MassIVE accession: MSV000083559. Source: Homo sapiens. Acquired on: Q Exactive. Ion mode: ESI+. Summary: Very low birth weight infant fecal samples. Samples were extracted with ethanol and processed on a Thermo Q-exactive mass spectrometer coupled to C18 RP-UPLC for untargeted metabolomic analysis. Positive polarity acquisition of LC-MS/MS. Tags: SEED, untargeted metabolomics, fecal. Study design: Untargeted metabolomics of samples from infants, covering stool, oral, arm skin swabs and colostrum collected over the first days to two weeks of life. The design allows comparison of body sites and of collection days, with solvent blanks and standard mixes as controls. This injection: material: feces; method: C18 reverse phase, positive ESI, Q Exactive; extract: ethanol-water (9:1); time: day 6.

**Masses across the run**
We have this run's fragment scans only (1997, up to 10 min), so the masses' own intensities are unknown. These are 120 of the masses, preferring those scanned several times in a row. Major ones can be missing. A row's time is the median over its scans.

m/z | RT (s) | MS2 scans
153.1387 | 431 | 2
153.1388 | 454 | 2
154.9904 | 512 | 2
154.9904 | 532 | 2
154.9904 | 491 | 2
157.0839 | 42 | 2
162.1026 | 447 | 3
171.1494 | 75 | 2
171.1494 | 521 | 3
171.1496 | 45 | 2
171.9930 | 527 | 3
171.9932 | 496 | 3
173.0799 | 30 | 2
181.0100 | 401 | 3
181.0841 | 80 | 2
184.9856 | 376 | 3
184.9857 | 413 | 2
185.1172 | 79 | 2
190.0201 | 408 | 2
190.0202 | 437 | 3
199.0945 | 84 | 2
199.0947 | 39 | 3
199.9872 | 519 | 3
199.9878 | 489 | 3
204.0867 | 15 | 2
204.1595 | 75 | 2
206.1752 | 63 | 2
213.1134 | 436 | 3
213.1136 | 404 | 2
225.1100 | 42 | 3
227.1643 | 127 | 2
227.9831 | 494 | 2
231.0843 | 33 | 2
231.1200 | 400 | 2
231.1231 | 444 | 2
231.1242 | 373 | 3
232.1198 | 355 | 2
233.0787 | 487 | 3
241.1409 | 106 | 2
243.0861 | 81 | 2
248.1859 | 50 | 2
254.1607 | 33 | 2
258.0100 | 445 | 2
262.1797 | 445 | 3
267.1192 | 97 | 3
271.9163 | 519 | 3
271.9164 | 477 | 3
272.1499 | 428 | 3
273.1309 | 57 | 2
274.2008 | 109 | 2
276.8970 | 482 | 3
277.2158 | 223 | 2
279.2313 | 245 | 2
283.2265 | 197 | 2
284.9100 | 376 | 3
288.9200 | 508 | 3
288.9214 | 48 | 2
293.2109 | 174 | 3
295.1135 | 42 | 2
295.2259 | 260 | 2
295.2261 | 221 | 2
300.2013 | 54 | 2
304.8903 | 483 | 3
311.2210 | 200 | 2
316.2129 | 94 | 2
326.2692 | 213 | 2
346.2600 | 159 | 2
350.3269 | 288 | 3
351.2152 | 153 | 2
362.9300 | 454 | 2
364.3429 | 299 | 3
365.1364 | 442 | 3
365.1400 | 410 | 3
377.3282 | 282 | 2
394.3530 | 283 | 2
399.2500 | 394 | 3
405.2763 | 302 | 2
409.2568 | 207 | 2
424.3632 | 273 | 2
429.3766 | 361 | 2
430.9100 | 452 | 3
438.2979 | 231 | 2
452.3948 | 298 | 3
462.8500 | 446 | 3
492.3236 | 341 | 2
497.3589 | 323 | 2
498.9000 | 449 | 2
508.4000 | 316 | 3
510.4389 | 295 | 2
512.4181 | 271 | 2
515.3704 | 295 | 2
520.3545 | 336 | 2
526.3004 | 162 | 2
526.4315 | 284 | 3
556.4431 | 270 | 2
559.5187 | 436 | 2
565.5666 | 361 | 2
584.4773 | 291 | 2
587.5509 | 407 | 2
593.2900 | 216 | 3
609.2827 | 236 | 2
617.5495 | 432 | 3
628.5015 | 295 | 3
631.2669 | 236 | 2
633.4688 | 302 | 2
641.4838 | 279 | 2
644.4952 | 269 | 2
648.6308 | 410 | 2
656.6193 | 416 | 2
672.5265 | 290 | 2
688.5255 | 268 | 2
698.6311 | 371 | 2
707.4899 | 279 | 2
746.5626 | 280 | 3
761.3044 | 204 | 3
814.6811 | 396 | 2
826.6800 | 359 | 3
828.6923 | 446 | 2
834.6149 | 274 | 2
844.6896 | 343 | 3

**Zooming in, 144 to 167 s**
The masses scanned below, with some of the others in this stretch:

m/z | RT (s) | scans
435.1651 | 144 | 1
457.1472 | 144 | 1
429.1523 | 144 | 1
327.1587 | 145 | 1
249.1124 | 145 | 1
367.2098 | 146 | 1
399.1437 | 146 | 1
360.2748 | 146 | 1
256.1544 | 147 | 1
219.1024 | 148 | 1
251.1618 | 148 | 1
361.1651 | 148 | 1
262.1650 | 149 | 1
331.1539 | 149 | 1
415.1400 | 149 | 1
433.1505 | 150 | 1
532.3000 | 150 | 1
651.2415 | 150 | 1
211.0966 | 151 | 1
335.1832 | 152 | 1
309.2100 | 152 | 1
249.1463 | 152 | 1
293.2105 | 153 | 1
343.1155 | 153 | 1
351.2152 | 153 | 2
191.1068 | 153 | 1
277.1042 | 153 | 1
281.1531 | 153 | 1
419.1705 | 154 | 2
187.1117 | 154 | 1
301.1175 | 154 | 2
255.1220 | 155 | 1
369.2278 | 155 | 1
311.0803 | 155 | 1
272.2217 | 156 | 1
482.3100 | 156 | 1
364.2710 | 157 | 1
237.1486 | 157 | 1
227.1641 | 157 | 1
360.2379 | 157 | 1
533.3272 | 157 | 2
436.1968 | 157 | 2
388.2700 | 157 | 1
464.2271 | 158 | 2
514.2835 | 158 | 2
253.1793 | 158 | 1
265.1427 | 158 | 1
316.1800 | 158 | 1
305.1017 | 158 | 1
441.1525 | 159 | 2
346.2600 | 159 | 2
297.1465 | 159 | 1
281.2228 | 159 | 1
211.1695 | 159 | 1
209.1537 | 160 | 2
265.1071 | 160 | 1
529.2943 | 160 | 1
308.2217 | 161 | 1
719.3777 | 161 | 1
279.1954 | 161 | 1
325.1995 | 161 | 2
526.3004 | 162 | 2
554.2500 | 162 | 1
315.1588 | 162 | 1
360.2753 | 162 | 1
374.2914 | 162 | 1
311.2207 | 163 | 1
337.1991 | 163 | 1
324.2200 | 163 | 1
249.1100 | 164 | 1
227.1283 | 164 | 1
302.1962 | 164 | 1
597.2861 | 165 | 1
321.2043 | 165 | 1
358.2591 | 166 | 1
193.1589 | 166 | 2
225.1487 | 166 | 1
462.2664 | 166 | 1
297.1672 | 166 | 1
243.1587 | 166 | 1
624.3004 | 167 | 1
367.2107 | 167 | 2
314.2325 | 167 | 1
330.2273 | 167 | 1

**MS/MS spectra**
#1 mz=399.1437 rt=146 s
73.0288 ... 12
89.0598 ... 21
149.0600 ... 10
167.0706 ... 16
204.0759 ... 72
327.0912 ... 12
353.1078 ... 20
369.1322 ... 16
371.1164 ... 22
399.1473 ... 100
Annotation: The ion is C22H23O7+. This ion alone may not settle the call.

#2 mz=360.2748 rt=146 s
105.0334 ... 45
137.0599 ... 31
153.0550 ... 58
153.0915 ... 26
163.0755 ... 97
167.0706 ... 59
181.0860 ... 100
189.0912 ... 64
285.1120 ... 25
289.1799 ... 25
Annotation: Tentative composition C19H38NO5+.
Peak formulas, by exact mass:
- 105.0334 C7H5O+
- 137.0599 C8H9O2+
- 153.0550 C8H9O3+
- 153.0915 C9H13O2+
- 163.0755 C10H11O2+
- 167.0706 C9H11O3+
- 181.0860 C10H13O3+
- 189.0912 C12H13O2+

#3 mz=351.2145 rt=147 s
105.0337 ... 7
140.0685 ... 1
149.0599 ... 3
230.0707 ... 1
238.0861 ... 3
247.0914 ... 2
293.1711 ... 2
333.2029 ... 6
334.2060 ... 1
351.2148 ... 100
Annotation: Tentative composition C18H32NaO5+.
Peak formulas, by exact mass:
- 105.0337 C7H5O+
- 149.0599 C9H9O2+
- 293.1711 C15H26NaO4+ loss of C3H6O
- 333.2029 C18H30NaO4+ loss of H2O
- 351.2148 precursor

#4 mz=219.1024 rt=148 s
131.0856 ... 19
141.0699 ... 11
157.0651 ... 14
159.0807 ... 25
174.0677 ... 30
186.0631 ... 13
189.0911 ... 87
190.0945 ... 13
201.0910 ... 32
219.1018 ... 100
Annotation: The ion is C13H15O3+.
Peak formulas, by exact mass:
- 131.0856 C10H11+ loss of C3H4O3
- 141.0699 C11H9+ loss of C2H6O3
- 157.0651 C11H9O+ loss of C2H6O2
- 159.0807 C11H11O+ loss of C2H4O2
- 174.0677 C11H10O2+•
- 189.0911 C12H13O2+ loss of CH2O
- 201.0910 C13H13O2+ loss of H2O
- 219.1018 precursor

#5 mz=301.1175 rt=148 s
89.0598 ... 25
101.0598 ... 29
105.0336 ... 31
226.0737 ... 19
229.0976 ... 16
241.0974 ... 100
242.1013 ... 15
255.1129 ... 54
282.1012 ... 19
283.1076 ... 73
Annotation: Likely formula C16H16N2O4 ([M+H]+, ion C16H17N2O4+).
Structure candidates for C16H16N2O4 [M+H]+, most likely first:
- C=CC1=C(C)C(=CC2=NC(=O)C(CCC(=O)O)=C2C)NC1=O: 0.15
- something else: 0.85
Peak formulas, by exact mass:
- 101.0598 C5H9O2+
- 105.0336 C7H5O+
- 226.0737 C13H10N2O2+•
- 229.0976 C13H13N2O2+ loss of C3H4O2
- 241.0974 C14H13N2O2+ loss of C2H4O2
- 255.1129 C15H15N2O2+ loss of CH2O2
- 282.1012 C16H14N2O3+•
- 283.1076 C16H15N2O3+ loss of H2O

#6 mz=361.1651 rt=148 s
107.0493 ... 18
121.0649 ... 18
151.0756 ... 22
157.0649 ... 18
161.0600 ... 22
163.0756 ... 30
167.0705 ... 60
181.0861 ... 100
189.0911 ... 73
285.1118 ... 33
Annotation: The ion is C20H25O6+.
Peak formulas, by exact mass:
- 107.0493 C7H7O+
- 121.0649 C8H9O+
- 151.0756 C9H11O2+
- 157.0649 C11H9O+
- 161.0600 C10H9O2+
- 163.0756 C10H11O2+
- 167.0705 C9H11O3+
- 181.0861 C10H13O3+
- 189.0911 C12H13O2+
- 285.1118 C17H17O4+ loss of C3H8O2

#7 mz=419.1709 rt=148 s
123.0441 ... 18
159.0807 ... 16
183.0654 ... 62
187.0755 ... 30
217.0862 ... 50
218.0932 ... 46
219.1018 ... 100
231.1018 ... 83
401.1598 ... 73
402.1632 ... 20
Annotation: The ion is C22H27O8+.
Peak formulas, by exact mass:
- 123.0441 C7H7O2+
- 159.0807 C11H11O+
- 183.0654 C9H11O4+
- 187.0755 C12H11O2+
- 217.0862 C13H13O3+
- 218.0932 C13H14O3+•
- 219.1018 C13H15O3+
- 231.1018 C14H15O3+
- 401.1598 C22H25O7+ loss of H2O

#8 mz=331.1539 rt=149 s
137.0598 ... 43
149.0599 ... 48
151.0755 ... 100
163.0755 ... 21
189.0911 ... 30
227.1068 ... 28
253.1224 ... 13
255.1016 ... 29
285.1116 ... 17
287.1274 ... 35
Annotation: The ion is C19H23O5+.
Peak formulas, by exact mass:
- 137.0598 C8H9O2+
- 149.0599 C9H9O2+
- 151.0755 C9H11O2+
- 163.0755 C10H11O2+
- 189.0911 C12H13O2+
- 227.1068 C15H15O2+
- 253.1224 C17H17O2+ loss of C2H6O3
- 255.1016 C16H15O3+ loss of C3H8O2
- 285.1116 C17H17O4+ loss of C2H6O
- 287.1274 C17H19O4+ loss of C2H4O

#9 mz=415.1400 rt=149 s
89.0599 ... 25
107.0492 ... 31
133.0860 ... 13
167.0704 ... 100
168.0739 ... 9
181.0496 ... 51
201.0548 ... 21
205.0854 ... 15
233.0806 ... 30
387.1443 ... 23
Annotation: The ion is C22H23O8+.
Structure candidates, most likely first:
- COc1cc(C=C(C=O)C(C=O)=Cc2cc(OC)c(O)c(OC)c2)cc(OC)c1O as [M+H]+: 0.19
- C=C(C(=O)c1cc(OC)c(O)c(OC)c1)C(CO)C(=O)c1cc(OC)c(O)c(OC)c1 as [M+H-H2O]+: 0.07
- COc1cc(C2OC(=O)C3C(c4cc(OC)c(O)c(OC)c4)OCC23)cc(OC)c1O as [M+H-H2O]+ (in silico): 0.04
- something else: 0.70
Peak formulas, by exact mass:
- 89.0599 C4H9O2+
- 107.0492 C7H7O+
- 133.0860 C6H13O3+
- 167.0704 C9H11O3+
- 181.0496 C9H9O4+
- 201.0548 C12H9O3+
- 205.0854 C12H13O3+
- 233.0806 C13H13O4+
- 387.1443 C21H23O7+ loss of CO

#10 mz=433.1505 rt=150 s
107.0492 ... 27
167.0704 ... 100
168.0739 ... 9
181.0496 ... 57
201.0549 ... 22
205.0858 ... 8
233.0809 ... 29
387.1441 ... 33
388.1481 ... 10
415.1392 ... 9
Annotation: Likely formula C22H24O9 ([M+H]+, ion C22H25O9+).
Structure candidates for C22H24O9 [M+H]+, most likely first:
- COc1cc(CC2C(=O)OCC2C(=O)c2cc(OC)c(O)c(OC)c2)cc(OC)c1O (in silico): 0.08
- COc1cc(C2OC(=O)C3C(c4cc(OC)c(O)c(OC)c4)OCC23)cc(OC)c1O (in silico): 0.04
- COc1cc(CC2COC(=O)C2C(=O)c2cc(OC)c(O)c(OC)c2)cc(OC)c1O (in silico): 0.03
- something else: 0.85
Peak formulas, by exact mass:
- 107.0492 C7H7O+
- 167.0704 C9H11O3+
- 181.0496 C9H9O4+
- 201.0549 C12H9O3+
- 205.0858 C12H13O3+
- 233.0809 C13H13O4+
- 387.1441 C21H23O7+ loss of CH2O2
- 415.1392 C22H23O8+ loss of H2O

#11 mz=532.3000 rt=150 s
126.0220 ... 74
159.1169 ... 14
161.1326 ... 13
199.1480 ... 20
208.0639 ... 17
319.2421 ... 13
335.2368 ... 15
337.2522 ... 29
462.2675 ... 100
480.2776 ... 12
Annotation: Tentative composition C23H42N5O9+. This spectrum alone may not be enough to confirm it.
Peak formulas, by exact mass:
- 159.1169 C12H15+
- 161.1326 C12H17+
- 199.1480 C15H19+
- 208.0639 C13H8N2O+•
- 335.2368 C22H29N3+•
- 337.2522 C22H31N3+•

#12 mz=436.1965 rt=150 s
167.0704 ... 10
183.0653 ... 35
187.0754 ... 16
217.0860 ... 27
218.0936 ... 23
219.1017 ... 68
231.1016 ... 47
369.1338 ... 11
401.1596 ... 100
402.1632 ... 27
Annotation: Likely formula C22H26O8 ([M+NH4]+, ion C22H30NO8+).
Structure candidates for C22H26O8 [M+NH4]+, most likely first:
- syringaresinol, COc1cc(C2OCC3C(c4cc(OC)c(O)c(OC)c4)OCC23)cc(OC)c1O: 0.23
- COc1cc2c(c(OC)c1O)C1c3c(cc(OC)c(O)c3OC)OCC(C2)C1CO: 0.08
- COc1cc2c(c(OC)c1O)OCC1Cc3cc(OC)c(O)c(OC)c3C2C1CO: 0.04
- COc1cc(C2c3cc(OC)c(O)c(OC)c3C(O)C3(C)OC23C)cc(OC)c1O: 0.03
- something else: 0.62
Peak formulas, by exact mass:
- 167.0704 C9H11O3+
- 183.0653 C9H11O4+
- 187.0754 C12H11O2+
- 217.0860 C13H13O3+
- 218.0936 C13H14O3+•
- 219.1017 C13H15O3+
- 231.1016 C14H15O3+
- 369.1338 C21H21O6+
- 401.1596 C22H25O7+ loss of H2O + NH3

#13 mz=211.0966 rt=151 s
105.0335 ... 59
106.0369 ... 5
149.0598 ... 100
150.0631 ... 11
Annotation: Tentatively 2-(2-Hydroxyethoxy)ethyl benzoate, O=C(OCCOCCO)c1ccccc1 or a related isomer (C11H14O4, [M+H]+). Likely class: Benzene and substituted derivatives.
Structure candidates for C11H14O4 [M+H]+, most likely first:
- 2-(2-Hydroxyethoxy)ethyl benzoate, O=C(OCCOCCO)c1ccccc1: 0.44
- something else: 0.56
Peak formulas, by exact mass:
- 105.0335 C7H5O+
- 149.0598 C9H9O2+ loss of C2H6O2

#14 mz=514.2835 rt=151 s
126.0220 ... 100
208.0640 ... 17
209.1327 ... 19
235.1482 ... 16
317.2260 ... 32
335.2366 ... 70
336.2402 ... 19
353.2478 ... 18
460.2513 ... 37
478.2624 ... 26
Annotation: Tentatively 7-oxo-taurodeoxycholate, CC(CCC(=O)NCCS(=O)(=O)O)C1CCC2C3C(=O)CC4CC(O)CCC4(C)C3CC(O)C12C (C26H43NO7S, [M+H]+). Likely class: Steroids and steroid derivatives.
Structure candidates for C26H43NO7S [M+H]+, most likely first:
- 7-oxo-taurodeoxycholate, CC(CCC(=O)NCCS(=O)(=O)O)C1CCC2C3C(=O)CC4CC(O)CCC4(C)C3CC(O)C12C: 0.53
- something else: 0.47
Peak formulas, by exact mass:
- 126.0220 C2H8NO3S+
- 208.0640 C7H14NO4S+
- 209.1327 C16H17+
- 235.1482 C18H19+
- 317.2260 C24H29+
- 335.2366 C24H31O+
- 353.2478 C24H33O2+
- 460.2513 C26H38NO4S+ loss of 3 H2O
- 478.2624 C26H40NO5S+ loss of 2 H2O

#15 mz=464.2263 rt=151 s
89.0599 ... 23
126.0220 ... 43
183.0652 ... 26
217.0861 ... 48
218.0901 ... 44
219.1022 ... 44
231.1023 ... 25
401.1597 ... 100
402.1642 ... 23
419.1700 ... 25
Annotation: Losses from the precursor: C2H7N to 419.1700. By mass alone: 89.0599 C4H9O2+. Often a marker: 89.0599 (polyethylene glycol unit); isomers are possible. No confident formula. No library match.

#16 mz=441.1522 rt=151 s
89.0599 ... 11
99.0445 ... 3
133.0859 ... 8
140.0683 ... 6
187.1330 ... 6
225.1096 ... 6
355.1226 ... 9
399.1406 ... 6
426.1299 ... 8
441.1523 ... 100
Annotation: Elutes with scan 12, and together they fit one molecule, C22H26O8, as [M+NH4]+ there and [M+Na]+ here. That would make the ion C22H26NaO8+.
Peak formulas, by exact mass:
- 89.0599 C4H9O2+
- 99.0445 C5H7O2+
- 133.0859 C6H13O3+
- 187.1330 C10H19O3+
- 225.1096 C10H18NaO4+
- 399.1406 C20H24NaO7+ loss of C2H2O
- 426.1299 C21H23NaO8+•
- 441.1523 precursor

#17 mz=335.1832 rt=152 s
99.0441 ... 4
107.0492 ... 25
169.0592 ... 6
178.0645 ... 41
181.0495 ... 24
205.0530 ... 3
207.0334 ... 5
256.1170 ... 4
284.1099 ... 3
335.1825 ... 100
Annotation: Likely formula C17H28O5 ([M+Na]+, ion C17H28NaO5+). This scan alone may not settle the call.
Peak formulas, by exact mass:
- 99.0441 C5H7O2+
- 107.0492 C7H7O+
- 181.0495 C9H9O4+
- 335.1825 precursor

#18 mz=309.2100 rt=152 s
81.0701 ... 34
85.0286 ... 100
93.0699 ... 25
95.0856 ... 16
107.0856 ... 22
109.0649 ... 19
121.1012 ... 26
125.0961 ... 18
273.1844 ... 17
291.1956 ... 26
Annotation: By mass alone: 121.1012 C9H13+, 107.0856 C8H11+, 95.0856 C7H11+, 93.0699 C7H9+, 85.0286 C4H5O2+, 81.0701 C6H9+. No confident formula. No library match.

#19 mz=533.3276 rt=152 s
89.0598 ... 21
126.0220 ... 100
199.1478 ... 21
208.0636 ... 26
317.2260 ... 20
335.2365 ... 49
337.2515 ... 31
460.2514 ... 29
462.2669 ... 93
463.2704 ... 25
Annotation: [M+NH4]+ of C26H45NO7S: Taurocholic acid, CC(CCC(=O)NCCS(=O)(=O)O)C1CCC2C3C(O)CC4CC(O)CCC4(C)C3CC(O)C12C, or an isomer much like it. Likely class: Steroids and steroid derivatives.
Structure candidates for C26H45NO7S [M+NH4]+, most likely first:
- Taurocholic acid, CC(CCC(=O)NCCS(=O)(=O)O)C1CCC2C3C(O)CC4CC(O)CCC4(C)C3CC(O)C12C: 0.20
- CC(CCC(=O)NCCS(=O)(=O)O)C1CCC2C3(O)CCC4CC(O)CCC4(C)C3CC(O)C12C: 0.10
- taurohyocholic acid, CC(CCC(=O)NCCS(=O)(=O)O)C1CCC2C3C(O)C(O)C4CC(O)CCC4(C)C3CCC12C: 0.07
- CC(CCC(=O)NCCS(=O)(=O)O)C1CCC2C3CC(O)C4CC(O)CCC4(C)C3CC(O)C12C: 0.05
- CC(CCC(=O)NCCS(=O)(=O)O)C1CCC2(O)C3C(O)CC4CC(O)CCC4(C)C3CCC12C: 0.05
- something else: 0.53
Peak formulas, by exact mass:
- 126.0220 C2H8NO3S+
- 199.1478 C15H19+
- 208.0636 C7H14NO4S+
- 317.2260 C16H33N2O2S+
- 460.2514 C23H40O7S+•
- 462.2669 C26H40NO4S+

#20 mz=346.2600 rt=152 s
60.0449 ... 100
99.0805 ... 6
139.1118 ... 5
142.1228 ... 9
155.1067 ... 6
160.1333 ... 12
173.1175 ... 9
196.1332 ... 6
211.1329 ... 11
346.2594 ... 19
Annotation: Tentative composition C18H36NO5+. This scan alone may not settle the call.
Peak formulas, by exact mass:
- 99.0805 C6H11O+
- 139.1118 C9H15O+
- 155.1067 C9H15O2+
- 160.1333 C8H18NO2+
- 173.1175 C9H17O3+
- 346.2594 precursor

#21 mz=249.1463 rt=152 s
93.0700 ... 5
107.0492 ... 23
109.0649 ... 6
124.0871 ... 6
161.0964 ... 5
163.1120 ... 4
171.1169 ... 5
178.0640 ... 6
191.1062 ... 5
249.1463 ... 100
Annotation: Likely formula C13H22O3 ([M+Na]+, ion C13H22NaO3+).
Peak formulas, by exact mass:
- 93.0700 C7H9+
- 107.0492 C7H7O+
- 109.0649 C7H9O+
- 161.0964 C11H13O+
- 163.1120 C11H15O+
- 171.1169 C13H15+
- 249.1463 precursor

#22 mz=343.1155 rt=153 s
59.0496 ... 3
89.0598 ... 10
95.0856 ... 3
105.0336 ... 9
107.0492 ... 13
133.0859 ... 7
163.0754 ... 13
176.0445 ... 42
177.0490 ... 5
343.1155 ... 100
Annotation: Tentative composition C17H20NaO6+.
Peak formulas, by exact mass:
- 59.0496 C3H7O+
- 89.0598 C4H9O2+
- 95.0856 C7H11+
- 105.0336 C7H5O+
- 107.0492 C7H7O+
- 133.0859 C6H13O3+
- 163.0754 C10H11O2+
- 176.0445 C8H9NaO3+•
- 343.1155 precursor

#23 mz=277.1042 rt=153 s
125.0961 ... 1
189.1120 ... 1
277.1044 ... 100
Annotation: Likely formula C13H18O5 ([M+Na]+, ion C13H18NaO5+). This scan alone may not settle the call.
Peak formulas, by exact mass:
- 125.0961 C8H13O+
- 189.1120 C9H17O4+ loss of C4HNaO
- 277.1044 precursor

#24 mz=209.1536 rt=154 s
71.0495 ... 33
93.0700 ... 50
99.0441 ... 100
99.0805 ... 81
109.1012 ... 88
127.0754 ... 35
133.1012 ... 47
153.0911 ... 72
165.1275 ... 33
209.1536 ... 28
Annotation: Likely formula C13H20O2 ([M+H]+, ion C13H21O2+).
Peak formulas, by exact mass:
- 71.0495 C4H7O+
- 93.0700 C7H9+
- 99.0441 C5H7O2+
- 99.0805 C6H11O+
- 109.1012 C8H13+
- 127.0754 C7H11O2+ loss of C6H10
- 133.1012 C10H13+ loss of C3H8O2
- 153.0911 C9H13O2+ loss of C4H8
- 165.1275 C11H17O+ loss of C2H4O
- 209.1536 precursor

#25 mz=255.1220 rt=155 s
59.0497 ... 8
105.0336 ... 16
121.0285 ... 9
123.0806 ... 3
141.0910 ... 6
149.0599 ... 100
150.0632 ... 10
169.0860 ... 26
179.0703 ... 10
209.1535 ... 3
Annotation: Appears at about the same time as scan 23, and the two masses fit one molecule, C13H18O5, as [M+Na]+ there and [M+H]+ here. Tentatively 2-[2-(2-hydroxyethoxy)ethoxy]ethyl benzoate, O=C(OCCOCCOCCO)c1ccccc1 (C13H18O5, [M+H]+).
Structure candidates for C13H18O5 [M+H]+, most likely first:
- 2-[2-(2-hydroxyethoxy)ethoxy]ethyl benzoate, O=C(OCCOCCOCCO)c1ccccc1: 0.62
- something else: 0.38
Peak formulas, by exact mass:
- 59.0497 C3H7O+
- 105.0336 C7H5O+
- 121.0285 C7H5O2+
- 141.0910 C8H13O2+
- 149.0599 C9H9O2+
- 169.0860 C9H13O3+ loss of C4H6O2
- 179.0703 C10H11O3+ loss of C3H8O2

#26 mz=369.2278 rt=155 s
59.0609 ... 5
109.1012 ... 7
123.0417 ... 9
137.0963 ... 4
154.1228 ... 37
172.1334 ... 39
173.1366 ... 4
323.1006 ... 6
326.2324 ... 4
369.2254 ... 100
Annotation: Tentative composition C20H33O6+. This spectrum alone may not be enough to confirm it.

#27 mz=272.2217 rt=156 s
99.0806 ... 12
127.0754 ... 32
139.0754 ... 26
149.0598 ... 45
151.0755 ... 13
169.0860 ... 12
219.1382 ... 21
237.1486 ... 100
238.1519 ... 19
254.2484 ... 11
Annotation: Tentative composition C15H30NO3+. Some main peaks are unassigned, so the spectrum may be mixed.

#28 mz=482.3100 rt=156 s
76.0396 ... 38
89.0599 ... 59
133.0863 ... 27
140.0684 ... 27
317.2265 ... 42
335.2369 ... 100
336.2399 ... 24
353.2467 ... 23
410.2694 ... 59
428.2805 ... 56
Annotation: Likely formula C26H43NO7 ([M+H]+, ion C26H44NO7+). Likely class: Steroids and steroid derivatives.
Peak formulas, by exact mass:
- 76.0396 C2H6NO2+
- 317.2265 C24H29+
- 335.2369 C24H31O+
- 353.2467 C24H33O2+
- 410.2694 C26H36NO3+
- 428.2805 C26H38NO4+ loss of 3 H2O

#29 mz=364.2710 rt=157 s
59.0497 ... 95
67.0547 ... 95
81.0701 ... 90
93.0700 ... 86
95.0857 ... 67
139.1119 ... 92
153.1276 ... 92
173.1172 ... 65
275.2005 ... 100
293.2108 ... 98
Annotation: Tentative composition C18H38NO6+. This ion alone may not settle the call.
Peak formulas, by exact mass:
- 59.0497 C3H7O+
- 67.0547 C5H7+
- 81.0701 C6H9+
- 93.0700 C7H9+
- 95.0857 C7H11+
- 139.1119 C9H15O+
- 153.1276 C10H17O+
- 173.1172 C9H17O3+
- 275.2005 C18H27O2+
- 293.2108 C18H29O3+

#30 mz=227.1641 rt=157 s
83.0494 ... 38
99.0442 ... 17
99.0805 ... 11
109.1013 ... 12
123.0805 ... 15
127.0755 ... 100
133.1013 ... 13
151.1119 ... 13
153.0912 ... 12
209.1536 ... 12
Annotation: Appears at about the same time as scan 21, and together they fit one molecule, C13H22O3, as [M+Na]+ there and [M+H]+ here. The ion is then C13H23O3+.
Peak formulas, by exact mass:
- 83.0494 C5H7O+
- 99.0442 C5H7O2+
- 99.0805 C6H11O+
- 109.1013 C8H13+
- 123.0805 C8H11O+
- 127.0755 C7H11O2+
- 133.1013 C10H13+
- 151.1119 C10H15O+ loss of C3H8O2
- 153.0912 C9H13O2+ loss of C4H10O
- 209.1536 C13H21O2+ loss of H2O

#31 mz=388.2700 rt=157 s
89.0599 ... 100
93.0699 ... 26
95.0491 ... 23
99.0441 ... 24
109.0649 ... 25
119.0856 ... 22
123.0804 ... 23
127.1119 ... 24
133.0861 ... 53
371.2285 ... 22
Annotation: Likely formula C20H34O6 ([M+NH4]+, ion C20H38NO6+).
Peak formulas, by exact mass:
- 89.0599 C4H9O2+
- 93.0699 C7H9+
- 95.0491 C6H7O+
- 99.0441 C5H7O2+
- 109.0649 C7H9O+
- 119.0856 C9H11+
- 123.0804 C8H11O+
- 127.1119 C8H15O+
- 133.0861 C6H13O3+

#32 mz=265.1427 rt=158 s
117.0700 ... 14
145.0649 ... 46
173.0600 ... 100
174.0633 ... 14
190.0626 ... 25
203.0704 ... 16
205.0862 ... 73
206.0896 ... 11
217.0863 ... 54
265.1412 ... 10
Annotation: Tentative composition C15H21O4+. This scan alone may not settle the call.
Peak formulas, by exact mass:
- 117.0700 C9H9+
- 145.0649 C10H9O+
- 190.0626 C11H10O3+•
- 203.0704 C12H11O3+
- 205.0862 C12H13O3+ loss of C3H8O
- 217.0863 C13H13O3+
- 265.1412 precursor

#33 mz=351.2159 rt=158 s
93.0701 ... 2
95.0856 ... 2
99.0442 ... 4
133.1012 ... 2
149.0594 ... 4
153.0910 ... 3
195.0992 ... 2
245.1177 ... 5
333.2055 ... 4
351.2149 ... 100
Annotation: The ion is C20H31O5+. This scan alone may not settle the call.
Peak formulas, by exact mass:
- 93.0701 C7H9+
- 95.0856 C7H11+
- 99.0442 C5H7O2+
- 133.1012 C10H13+
- 149.0594 C9H9O2+
- 153.0910 C9H13O2+
- 333.2055 C20H29O4+ loss of H2O
- 351.2149 precursor

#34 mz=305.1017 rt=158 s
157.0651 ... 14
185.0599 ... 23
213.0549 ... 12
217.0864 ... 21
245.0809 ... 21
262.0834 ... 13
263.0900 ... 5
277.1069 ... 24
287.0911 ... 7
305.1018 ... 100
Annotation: Tentative composition C16H17O6+.
Peak formulas, by exact mass:
- 157.0651 C11H9O+
- 185.0599 C12H9O2+
- 213.0549 C13H9O3+ loss of C3H8O3
- 217.0864 C13H13O3+ loss of C3H4O3
- 245.0809 C14H13O4+ loss of C2H4O2
- 262.0834 C14H14O5+•
- 263.0900 C14H15O5+ loss of C2H2O
- 277.1069 C15H17O5+ loss of CO
- 287.0911 C16H15O5+ loss of H2O
- 305.1018 precursor

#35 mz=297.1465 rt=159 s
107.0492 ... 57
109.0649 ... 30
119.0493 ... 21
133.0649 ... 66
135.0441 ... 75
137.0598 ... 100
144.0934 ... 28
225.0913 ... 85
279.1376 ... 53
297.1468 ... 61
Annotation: Likely formula C19H20O3 ([M+H]+, ion C19H21O3+). This scan alone may not settle the call.
Peak formulas, by exact mass:
- 107.0492 C7H7O+
- 109.0649 C7H9O+
- 119.0493 C8H7O+
- 133.0649 C9H9O+
- 135.0441 C8H7O2+
- 137.0598 C8H9O2+
- 144.0934 C11H12+•
- 225.0913 C15H13O2+ loss of C4H8O
- 279.1376 C19H19O2+ loss of H2O
- 297.1468 precursor

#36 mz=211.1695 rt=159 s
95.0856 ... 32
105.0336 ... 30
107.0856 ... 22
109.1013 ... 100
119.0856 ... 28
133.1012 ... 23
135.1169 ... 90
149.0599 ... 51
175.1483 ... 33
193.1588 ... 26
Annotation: Likely formula C13H22O2 ([M+H]+, ion C13H23O2+).
Peak formulas, by exact mass:
- 95.0856 C7H11+
- 107.0856 C8H11+
- 109.1013 C8H13+
- 133.1012 C10H13+
- 135.1169 C10H15+ loss of C3H8O2
- 175.1483 C13H19+ loss of 2 H2O
- 193.1588 C13H21O+ loss of H2O

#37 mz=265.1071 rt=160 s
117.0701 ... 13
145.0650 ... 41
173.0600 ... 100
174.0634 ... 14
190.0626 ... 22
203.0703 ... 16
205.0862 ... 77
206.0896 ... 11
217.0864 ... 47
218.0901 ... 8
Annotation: The ion is C14H17O5+.
Peak formulas, by exact mass:
- 117.0701 C9H9+
- 145.0650 C10H9O+
- 173.0600 C11H9O2+ loss of C3H8O3
- 190.0626 C11H10O3+•
- 203.0703 C12H11O3+ loss of C2H6O2
- 205.0862 C12H13O3+ loss of C2H4O2
- 217.0864 C13H13O3+ loss of CH4O2

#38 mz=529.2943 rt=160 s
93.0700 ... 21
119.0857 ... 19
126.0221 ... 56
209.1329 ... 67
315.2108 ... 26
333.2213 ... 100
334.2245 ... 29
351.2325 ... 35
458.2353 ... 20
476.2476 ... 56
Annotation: Likely formula C26H41NO7S ([M+NH4]+, ion C26H45N2O7S+). Likely class: Steroids and steroid derivatives.
Peak formulas, by exact mass:
- 93.0700 C7H9+
- 119.0857 C9H11+
- 126.0221 C2H8NO3S+
- 458.2353 C26H36NO4S+
- 476.2476 C26H38NO5S+ loss of 2 H2O + NH3

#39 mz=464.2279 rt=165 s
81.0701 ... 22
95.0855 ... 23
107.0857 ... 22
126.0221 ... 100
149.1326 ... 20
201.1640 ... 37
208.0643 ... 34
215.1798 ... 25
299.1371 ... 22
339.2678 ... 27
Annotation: Tentative composition C22H35NNaO8+. This ion alone may not settle the call.
Peak formulas, by exact mass:
- 81.0701 C6H9+
- 95.0855 C7H11+
- 107.0857 C8H11+
- 149.1326 C11H17+
- 201.1640 C15H21+
- 215.1798 C16H23+
- 299.1371 C14H21NO6+•

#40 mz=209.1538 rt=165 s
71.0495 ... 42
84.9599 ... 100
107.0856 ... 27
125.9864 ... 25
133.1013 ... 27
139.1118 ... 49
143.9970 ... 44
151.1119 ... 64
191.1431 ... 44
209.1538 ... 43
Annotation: Likely formula C13H20O2 ([M+H]+, ion C13H21O2+). This scan alone may not settle the call.
Structure candidates for C13H20O2 [M+H]+, most likely first:
- CC(=O)C=CC12OC1(C)CCCC2(C)C: 0.24
- something else: 0.76
Peak formulas, by exact mass:
- 71.0495 C4H7O+
- 107.0856 C8H11+
- 133.1013 C10H13+ loss of C3H8O2
- 139.1118 C9H15O+ loss of C4H6O
- 151.1119 C10H15O+ loss of C3H6O
- 191.1431 C13H19O+ loss of H2O
- 209.1538 precursor

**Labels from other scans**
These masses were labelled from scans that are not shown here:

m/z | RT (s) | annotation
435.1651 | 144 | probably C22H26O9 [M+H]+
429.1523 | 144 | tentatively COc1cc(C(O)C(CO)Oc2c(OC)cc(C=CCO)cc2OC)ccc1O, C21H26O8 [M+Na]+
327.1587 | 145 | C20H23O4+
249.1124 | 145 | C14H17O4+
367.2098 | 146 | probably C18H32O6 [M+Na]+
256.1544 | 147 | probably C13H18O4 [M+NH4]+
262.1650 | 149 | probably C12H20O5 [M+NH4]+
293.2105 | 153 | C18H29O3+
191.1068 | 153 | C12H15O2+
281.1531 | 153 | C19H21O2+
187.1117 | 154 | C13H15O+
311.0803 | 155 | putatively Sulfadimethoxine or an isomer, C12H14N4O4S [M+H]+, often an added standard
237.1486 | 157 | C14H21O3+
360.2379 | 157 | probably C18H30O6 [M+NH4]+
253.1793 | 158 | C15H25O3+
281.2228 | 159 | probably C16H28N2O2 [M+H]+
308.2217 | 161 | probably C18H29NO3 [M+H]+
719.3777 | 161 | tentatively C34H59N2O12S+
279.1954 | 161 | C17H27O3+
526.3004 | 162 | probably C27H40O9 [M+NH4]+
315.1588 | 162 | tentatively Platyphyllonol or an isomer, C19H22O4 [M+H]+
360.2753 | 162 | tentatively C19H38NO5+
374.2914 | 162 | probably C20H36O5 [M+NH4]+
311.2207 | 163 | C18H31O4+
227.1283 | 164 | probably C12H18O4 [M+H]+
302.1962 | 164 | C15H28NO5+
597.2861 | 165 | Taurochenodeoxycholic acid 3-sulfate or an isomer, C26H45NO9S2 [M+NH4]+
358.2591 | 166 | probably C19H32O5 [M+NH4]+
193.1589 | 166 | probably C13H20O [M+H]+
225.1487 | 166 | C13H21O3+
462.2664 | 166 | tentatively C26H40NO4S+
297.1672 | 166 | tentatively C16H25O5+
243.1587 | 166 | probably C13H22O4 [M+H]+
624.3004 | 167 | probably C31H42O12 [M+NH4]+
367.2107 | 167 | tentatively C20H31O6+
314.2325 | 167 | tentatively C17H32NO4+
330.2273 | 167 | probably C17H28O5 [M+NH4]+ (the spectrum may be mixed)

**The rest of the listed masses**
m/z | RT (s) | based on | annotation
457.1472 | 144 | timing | probably [M+Na]+ of the molecule that gives 435.1651 (C22H26O9)
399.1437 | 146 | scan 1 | probably C22H23O7+
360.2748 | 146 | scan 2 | tentatively C19H38NO5+
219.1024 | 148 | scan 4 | C13H15O3+
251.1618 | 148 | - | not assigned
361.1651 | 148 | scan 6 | C20H25O6+
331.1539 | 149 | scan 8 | C19H23O5+
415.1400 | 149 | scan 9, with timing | probably [M+H-H2O]+ of the molecule that gives 433.1505 (C22H24O9)
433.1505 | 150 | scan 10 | probably C22H24O9 [M+H]+
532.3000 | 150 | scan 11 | tentatively C23H42N5O9+
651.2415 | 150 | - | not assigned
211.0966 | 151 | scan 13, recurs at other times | tentatively 2-(2-Hydroxyethoxy)ethyl benzoate or an isomer, C11H14O4 [M+H]+, usually a lab contaminant (perhaps background, or a peak's tail)
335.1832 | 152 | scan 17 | probably C17H28O5 [M+Na]+
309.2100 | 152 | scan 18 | not assigned
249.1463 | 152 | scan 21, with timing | probably [M+Na]+ of the molecule that gives 227.1641 (C13H22O3)
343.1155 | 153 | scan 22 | tentatively C17H20NaO6+
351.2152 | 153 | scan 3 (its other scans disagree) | tentatively C18H32NaO5+
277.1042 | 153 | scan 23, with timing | probably [M+Na]+ of the molecule that gives 255.1220 (tentatively 2-[2-(2-hydroxyethoxy)ethoxy]ethyl benzoate), usually a lab contaminant
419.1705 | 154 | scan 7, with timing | probably [M+H]+ of the molecule that gives 436.1968 (C22H26O8)
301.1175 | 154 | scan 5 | probably C16H16N2O4 [M+H]+
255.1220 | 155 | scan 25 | tentatively 2-[2-(2-hydroxyethoxy)ethoxy]ethyl benzoate, C13H18O5 [M+H]+, usually a lab contaminant
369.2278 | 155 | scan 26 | tentatively C20H33O6+
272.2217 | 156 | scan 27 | tentatively C15H30NO3+ (the spectrum may be mixed)
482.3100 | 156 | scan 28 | probably C26H43NO7 [M+H]+
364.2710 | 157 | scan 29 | tentatively C18H38NO6+
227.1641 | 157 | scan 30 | probably C13H22O3 [M+H]+
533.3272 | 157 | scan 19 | Taurocholic acid or an isomer, C26H45NO7S [M+NH4]+
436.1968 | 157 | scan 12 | probably C22H26O8 [M+NH4]+
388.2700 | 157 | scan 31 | probably C20H34O6 [M+NH4]+
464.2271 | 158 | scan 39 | tentatively C22H35NNaO8+
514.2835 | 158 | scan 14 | tentatively 7-oxo-taurodeoxycholate, C26H43NO7S [M+H]+
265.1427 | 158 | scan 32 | tentatively C15H21O4+
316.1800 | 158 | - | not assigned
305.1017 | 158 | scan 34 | tentatively C16H17O6+
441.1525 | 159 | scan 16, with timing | probably [M+Na]+ of the molecule that gives 436.1968 (C22H26O8)
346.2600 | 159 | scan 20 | tentatively C18H36NO5+
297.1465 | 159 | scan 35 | probably C19H20O3 [M+H]+
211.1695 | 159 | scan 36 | probably C13H22O2 [M+H]+
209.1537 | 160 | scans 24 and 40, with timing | probably [M+H-H2O]+ of the molecule that gives 227.1641 (C13H22O3)
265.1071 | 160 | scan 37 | C14H17O5+
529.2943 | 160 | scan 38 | probably C26H41NO7S [M+NH4]+
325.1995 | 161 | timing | probably [M+H-H2O]+ of the molecule that gives 360.2379 (C18H30O6)
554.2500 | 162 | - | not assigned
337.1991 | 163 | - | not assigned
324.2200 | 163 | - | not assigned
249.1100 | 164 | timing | probably [M+Na]+ of the molecule that gives 227.1283 (C12H18O4)
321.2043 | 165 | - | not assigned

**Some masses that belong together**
- At 144 s, 2 masses probably come from one molecule, C22H26O9: 435.1651 [M+H]+ and 457.1472 [M+Na]+.
- At 150 s, 2 masses probably come from one molecule, C22H24O9: 433.1505 [M+H]+ and 415.1400 [M+H-H2O]+.
- At 155 s, 2 masses probably come from one molecule, tentatively 2-[2-(2-hydroxyethoxy)ethoxy]ethyl benzoate (C13H18O5), usually a lab contaminant: 255.1220 [M+H]+ and 277.1042 [M+Na]+.
- At 157 s, 3 masses probably come from one molecule, C13H22O3: 227.1641 [M+H]+, 249.1463 [M+Na]+ and 209.1537 [M+H-H2O]+.
- At 157 s, 2 masses probably come from one molecule, C18H30O6: 360.2379 [M+NH4]+ and 325.1995 [M+H-H2O]+.
- At 157 s, 3 masses probably come from one molecule, C22H26O8: 436.1968 [M+NH4]+, 419.1705 [M+H]+ and 441.1525 [M+Na]+.
- At 164 s, 2 masses probably come from one molecule, C12H18O4: 227.1283 [M+H]+ and 249.1100 [M+Na]+.